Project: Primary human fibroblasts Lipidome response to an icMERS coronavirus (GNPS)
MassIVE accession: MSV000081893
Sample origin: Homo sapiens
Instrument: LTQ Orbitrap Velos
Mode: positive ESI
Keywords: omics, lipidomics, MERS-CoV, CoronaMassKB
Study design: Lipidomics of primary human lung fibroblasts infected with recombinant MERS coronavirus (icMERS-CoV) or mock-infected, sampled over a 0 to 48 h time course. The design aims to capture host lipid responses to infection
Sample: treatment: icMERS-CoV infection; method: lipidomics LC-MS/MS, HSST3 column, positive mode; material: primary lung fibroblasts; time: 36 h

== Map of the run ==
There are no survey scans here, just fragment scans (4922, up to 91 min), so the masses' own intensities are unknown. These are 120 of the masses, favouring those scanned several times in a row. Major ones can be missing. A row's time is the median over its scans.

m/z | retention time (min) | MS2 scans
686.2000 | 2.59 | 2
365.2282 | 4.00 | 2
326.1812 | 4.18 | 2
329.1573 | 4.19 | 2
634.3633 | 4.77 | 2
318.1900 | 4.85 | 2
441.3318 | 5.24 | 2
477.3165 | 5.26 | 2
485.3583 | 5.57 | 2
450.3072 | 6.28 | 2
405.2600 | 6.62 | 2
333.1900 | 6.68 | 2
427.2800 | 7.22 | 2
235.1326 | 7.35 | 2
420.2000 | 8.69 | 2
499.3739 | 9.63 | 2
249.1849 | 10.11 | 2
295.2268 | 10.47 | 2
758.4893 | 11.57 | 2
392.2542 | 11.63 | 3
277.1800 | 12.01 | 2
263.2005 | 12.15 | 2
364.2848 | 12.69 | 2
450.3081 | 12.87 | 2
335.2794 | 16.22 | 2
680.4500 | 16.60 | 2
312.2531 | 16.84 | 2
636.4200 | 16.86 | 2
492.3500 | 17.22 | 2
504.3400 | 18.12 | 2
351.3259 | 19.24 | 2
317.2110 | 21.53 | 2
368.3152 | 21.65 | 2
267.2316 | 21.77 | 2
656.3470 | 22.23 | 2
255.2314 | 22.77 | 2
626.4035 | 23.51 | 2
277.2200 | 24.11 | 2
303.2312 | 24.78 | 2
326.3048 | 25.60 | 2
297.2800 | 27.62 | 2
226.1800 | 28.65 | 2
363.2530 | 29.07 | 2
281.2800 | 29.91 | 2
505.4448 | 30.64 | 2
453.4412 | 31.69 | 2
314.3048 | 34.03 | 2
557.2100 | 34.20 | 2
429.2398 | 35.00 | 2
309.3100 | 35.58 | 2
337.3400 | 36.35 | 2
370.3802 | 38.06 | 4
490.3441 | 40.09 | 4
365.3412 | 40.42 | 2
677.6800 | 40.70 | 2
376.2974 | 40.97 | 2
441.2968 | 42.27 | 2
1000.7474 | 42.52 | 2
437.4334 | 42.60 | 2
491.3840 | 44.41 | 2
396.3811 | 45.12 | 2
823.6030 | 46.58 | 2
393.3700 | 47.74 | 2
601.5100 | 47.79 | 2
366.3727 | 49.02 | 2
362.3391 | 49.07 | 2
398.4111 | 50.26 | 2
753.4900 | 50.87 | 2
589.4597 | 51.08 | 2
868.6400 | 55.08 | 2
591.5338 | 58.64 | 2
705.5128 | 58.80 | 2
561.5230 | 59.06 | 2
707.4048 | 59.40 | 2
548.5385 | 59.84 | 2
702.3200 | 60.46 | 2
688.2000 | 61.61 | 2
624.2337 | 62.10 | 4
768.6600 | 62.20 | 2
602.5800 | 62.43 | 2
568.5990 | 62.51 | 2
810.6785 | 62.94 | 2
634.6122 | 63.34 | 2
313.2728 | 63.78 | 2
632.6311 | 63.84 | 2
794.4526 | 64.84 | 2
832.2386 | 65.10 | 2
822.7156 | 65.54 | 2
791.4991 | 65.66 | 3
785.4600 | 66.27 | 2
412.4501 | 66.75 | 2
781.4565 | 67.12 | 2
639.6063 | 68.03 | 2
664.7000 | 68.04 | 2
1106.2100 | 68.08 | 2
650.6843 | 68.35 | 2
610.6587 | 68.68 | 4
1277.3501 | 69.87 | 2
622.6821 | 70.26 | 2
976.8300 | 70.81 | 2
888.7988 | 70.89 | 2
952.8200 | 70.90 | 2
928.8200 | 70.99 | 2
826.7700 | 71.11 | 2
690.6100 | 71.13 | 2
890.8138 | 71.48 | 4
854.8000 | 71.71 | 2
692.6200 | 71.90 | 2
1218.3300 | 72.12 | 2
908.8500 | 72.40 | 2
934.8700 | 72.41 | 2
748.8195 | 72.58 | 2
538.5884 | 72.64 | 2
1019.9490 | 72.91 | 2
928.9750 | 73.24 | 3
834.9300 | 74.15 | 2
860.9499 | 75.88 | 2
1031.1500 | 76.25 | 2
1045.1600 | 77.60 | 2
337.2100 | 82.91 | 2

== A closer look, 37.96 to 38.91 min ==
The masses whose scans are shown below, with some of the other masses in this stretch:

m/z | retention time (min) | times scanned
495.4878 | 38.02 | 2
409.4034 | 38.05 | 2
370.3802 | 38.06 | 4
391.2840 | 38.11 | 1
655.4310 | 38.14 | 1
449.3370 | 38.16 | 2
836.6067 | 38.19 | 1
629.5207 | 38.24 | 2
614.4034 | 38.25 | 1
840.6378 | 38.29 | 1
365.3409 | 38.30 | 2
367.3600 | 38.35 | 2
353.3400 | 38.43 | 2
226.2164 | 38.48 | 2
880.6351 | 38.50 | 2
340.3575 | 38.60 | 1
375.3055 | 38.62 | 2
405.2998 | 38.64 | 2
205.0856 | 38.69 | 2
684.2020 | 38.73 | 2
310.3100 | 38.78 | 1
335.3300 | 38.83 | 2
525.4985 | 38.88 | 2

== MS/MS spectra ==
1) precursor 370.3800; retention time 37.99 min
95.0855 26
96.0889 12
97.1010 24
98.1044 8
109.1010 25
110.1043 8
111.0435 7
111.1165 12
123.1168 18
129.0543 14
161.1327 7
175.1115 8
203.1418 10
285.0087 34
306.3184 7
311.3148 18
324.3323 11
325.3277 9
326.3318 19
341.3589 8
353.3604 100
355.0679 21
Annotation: By mass alone: 161.1327 C12H17+, 123.1168 C9H15+, 111.1165 C8H15+, 109.1010 C8H13+, 97.1010 C7H13+, 95.0855 C7H11+.

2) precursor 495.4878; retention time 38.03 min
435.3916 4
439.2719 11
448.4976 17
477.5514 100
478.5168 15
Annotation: The ion is C31H63N2O2+. A better scan would help confirm this. Some main peaks are unassigned, so the spectrum may be mixed.

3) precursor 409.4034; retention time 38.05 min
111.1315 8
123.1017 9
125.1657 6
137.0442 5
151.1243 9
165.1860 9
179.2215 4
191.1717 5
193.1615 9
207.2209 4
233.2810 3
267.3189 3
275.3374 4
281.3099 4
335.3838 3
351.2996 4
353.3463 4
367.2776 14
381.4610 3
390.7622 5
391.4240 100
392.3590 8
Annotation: The ion is C27H53O2+. A better scan would help confirm this. Some main peaks are unassigned, so the spectrum may be mixed.

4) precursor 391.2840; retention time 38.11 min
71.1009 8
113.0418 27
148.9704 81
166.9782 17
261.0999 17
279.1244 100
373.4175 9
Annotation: Ion formula probably C24H39O4+. A better scan would help confirm this. Some main peaks are unassigned, so the spectrum may be mixed.

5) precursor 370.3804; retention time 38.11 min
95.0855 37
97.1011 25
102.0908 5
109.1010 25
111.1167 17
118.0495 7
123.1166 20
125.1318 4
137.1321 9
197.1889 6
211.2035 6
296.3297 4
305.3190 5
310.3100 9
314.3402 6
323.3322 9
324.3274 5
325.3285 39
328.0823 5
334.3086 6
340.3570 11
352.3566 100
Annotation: By mass alone: 137.1321 C10H17+, 123.1166 C9H15+, 118.0495 C4H8NO3+, 111.1167 C8H15+, 109.1010 C8H13+, 97.1011 C7H13+, 95.0855 C7H11+.

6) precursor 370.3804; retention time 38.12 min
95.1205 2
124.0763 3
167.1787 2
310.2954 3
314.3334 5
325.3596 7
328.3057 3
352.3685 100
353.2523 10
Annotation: Precursor loses H2O to 352.3685. Tentative formulas, best first: C22H48N3O+ 0.18.

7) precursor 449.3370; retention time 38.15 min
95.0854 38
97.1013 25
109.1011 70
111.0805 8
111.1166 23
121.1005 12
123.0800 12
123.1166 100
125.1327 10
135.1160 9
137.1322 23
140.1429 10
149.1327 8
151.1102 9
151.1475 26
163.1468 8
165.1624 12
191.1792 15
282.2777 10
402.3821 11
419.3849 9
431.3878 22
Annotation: By mass alone: 149.1327 C11H17+, 140.1429 C9H18N+, 137.1322 C10H17+, 125.1327 C9H17+, 123.1166 C9H15+, 111.1166 C8H15+, 109.1011 C8H13+, 97.1013 C7H13+, 95.0854 C7H11+. Tentative formulas, best first: C26H45N2O4+ 0.47.

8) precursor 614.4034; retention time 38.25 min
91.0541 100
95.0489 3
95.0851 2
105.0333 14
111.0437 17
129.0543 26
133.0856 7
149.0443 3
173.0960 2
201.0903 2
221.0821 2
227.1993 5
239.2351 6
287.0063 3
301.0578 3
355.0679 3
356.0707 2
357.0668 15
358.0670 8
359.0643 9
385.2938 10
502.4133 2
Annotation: Ion C36H56NO7+, likely [M+NH4]+ of C36H52O7; structure open. A better scan would help confirm this. Confidence 0.79.
Peaks: 385.2938 = C22H41O5+ | 239.2351 = C16H31O+ | 227.1993 = C14H27O2+ | 129.0543 = C6H9O3+ | 111.0437 = C6H7O2+ | 105.0333 = C7H5O+ | 91.0541 = C7H7+
Candidates for C36H52O7 [M+NH4]+, with the chance of each: CCCCCCCCCCCCCCCC(=O)OCC(O)C1OC(c2ccccc2)OC2COC(c3ccccc3)OC21, p=0.15 | CC(C)CCCCCCCCCCCCC(=O)OCC(O)C1OC(c2ccccc2)OC2COC(c3ccccc3)OC21, p=0.08 | none of these, p=0.77

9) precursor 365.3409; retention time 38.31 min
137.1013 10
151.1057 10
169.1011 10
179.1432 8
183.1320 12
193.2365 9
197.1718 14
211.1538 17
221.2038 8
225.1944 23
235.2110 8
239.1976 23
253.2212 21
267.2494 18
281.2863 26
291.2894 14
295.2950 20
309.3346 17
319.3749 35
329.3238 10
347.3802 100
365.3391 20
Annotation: The ion is C24H45O2+. A better scan would help confirm this. Some main peaks are unassigned, so the spectrum may be mixed.

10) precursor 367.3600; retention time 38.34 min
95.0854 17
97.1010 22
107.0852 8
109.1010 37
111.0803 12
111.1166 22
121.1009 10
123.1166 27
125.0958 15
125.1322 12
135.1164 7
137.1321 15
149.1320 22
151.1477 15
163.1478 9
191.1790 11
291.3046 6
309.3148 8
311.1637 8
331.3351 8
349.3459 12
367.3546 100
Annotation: By mass alone: 163.1478 C12H19+, 151.1477 C11H19+, 149.1320 C11H17+, 137.1321 C10H17+, 135.1164 C10H15+, 125.1322 C9H17+, 123.1166 C9H15+, 121.1009 C9H13+, 111.1166 C8H15+, 109.1010 C8H13+, 107.0852 C8H11+, 97.1010 C7H13+, 95.0854 C7H11+.

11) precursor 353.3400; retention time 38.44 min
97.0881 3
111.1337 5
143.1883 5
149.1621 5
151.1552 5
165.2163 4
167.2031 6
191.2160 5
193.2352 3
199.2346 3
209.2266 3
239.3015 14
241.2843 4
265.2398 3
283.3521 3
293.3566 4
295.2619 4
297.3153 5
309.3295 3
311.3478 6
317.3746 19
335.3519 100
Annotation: The ion is C23H45O2+. A better scan would help confirm this.

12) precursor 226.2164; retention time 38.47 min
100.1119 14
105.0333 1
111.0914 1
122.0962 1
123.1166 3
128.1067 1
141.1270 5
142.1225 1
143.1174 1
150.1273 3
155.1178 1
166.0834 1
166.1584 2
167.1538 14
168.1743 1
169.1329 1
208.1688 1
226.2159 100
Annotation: Ion formula probably C14H28NO+. The call may need more than this one scan. Confidence 0.69.
Peaks: 226.2159 = precursor | 168.1743 = C11H22N+ (loss of C3H6O) | 166.1584 = C11H20N+ (loss of C3H8O) | 142.1225 = C8H16NO+ (loss of C6H12) | 141.1270 = C9H17O+ (loss of C5H11N) | 123.1166 = C9H15+ (loss of C5H13NO) | 122.0962 = C8H12N+ | 100.1119 = C6H14N+ (loss of C8H14O)

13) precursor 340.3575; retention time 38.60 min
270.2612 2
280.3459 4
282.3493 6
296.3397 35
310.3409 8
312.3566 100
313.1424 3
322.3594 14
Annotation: Ion formula probably C22H46NO+. A better scan would help confirm this.

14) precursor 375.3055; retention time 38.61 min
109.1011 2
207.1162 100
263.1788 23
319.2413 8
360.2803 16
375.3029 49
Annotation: Ion formula probably C28H39+. Confidence 0.75.
Peaks: 375.3029 = precursor | 319.2413 = C24H31+ (loss of C4H8) | 263.1788 = C20H23+ (loss of C8H16) | 207.1162 = C16H15+ (loss of C12H24)

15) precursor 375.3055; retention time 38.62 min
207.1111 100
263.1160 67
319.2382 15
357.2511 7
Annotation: Ion formula probably C28H39+. A better scan would help confirm this. Some main peaks are unassigned, so the spectrum may be mixed.

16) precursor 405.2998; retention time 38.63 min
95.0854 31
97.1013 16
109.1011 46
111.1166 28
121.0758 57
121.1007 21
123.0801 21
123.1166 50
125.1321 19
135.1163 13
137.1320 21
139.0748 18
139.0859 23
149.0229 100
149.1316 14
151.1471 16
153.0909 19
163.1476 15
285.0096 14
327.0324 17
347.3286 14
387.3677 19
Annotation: By mass alone: 163.1476 C12H19+, 137.1320 C10H17+, 135.1163 C10H15+, 125.1321 C9H17+, 123.1166 C9H15+, 121.1007 C9H13+, 111.1166 C8H15+, 109.1011 C8H13+, 97.1013 C7H13+, 95.0854 C7H11+.

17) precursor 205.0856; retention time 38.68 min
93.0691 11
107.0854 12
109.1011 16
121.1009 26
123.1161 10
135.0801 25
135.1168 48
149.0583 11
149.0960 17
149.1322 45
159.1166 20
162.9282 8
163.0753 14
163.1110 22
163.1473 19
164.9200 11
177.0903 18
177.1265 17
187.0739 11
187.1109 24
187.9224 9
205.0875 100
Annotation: The ion is C12H13O3+.

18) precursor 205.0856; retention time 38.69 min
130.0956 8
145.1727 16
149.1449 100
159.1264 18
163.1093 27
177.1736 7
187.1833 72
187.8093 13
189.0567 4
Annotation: The ion is C12H13O3+. A better scan would help confirm this. Some main peaks are unassigned, so the spectrum may be mixed.

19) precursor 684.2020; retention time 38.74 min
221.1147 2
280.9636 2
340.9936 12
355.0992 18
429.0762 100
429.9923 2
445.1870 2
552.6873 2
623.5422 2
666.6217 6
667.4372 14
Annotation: Reads as siloxane background ion. A better scan would help confirm this. Confidence 0.93.

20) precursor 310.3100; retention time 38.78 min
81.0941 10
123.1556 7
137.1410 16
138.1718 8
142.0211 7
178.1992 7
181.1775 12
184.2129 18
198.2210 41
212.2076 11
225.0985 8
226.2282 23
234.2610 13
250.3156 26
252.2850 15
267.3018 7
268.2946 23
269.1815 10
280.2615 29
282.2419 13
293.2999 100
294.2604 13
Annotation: Ion formula probably C20H40NO+.

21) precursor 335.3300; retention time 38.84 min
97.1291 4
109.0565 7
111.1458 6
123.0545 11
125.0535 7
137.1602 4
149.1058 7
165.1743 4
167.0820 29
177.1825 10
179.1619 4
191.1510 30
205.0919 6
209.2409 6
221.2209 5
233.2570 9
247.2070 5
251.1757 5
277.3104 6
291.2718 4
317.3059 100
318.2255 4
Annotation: The ion is C23H43O+. A better scan would help confirm this. Some main peaks are unassigned, so the spectrum may be mixed.

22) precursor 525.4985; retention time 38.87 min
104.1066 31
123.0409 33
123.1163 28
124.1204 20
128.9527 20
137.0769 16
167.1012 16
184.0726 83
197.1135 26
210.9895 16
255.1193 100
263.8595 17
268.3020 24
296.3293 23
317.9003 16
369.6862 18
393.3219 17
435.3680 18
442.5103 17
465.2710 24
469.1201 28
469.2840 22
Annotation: By mass alone: 123.1163 C9H15+, 104.1066 C5H14NO+.

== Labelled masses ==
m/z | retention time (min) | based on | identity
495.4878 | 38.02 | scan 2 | probably C31H63N2O2+ (the spectrum may be mixed)
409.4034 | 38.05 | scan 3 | probably C27H53O2+ (the spectrum may be mixed)
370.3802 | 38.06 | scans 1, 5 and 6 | unlabelled
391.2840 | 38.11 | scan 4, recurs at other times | tentatively C24H39O4+ (the spectrum may be mixed) (perhaps background, or a peak's tail)
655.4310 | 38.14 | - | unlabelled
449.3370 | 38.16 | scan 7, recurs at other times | unlabelled (perhaps background, or a peak's tail)
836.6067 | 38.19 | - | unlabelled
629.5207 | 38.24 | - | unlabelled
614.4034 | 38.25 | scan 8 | probably C36H52O7 [M+NH4]+
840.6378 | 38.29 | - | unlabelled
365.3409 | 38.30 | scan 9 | probably C24H45O2+ (the spectrum may be mixed)
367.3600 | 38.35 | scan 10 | unlabelled
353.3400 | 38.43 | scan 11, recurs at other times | probably C23H45O2+ (perhaps background, or a peak's tail)
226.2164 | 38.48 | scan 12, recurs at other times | tentatively C14H28NO+ (perhaps background, or a peak's tail)
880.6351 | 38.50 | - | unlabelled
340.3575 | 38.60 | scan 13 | tentatively C22H46NO+
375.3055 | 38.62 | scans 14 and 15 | tentatively C28H39+
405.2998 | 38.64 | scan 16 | unlabelled
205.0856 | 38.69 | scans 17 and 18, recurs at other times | probably C12H13O3+ (perhaps background, or a peak's tail)
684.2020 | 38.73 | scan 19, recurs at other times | probably a siloxane background ion (perhaps background, or a peak's tail)
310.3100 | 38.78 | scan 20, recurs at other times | tentatively C20H40NO+ (perhaps background, or a peak's tail)
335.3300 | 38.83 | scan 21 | probably C23H43O+ (the spectrum may be mixed)
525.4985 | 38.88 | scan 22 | unlabelled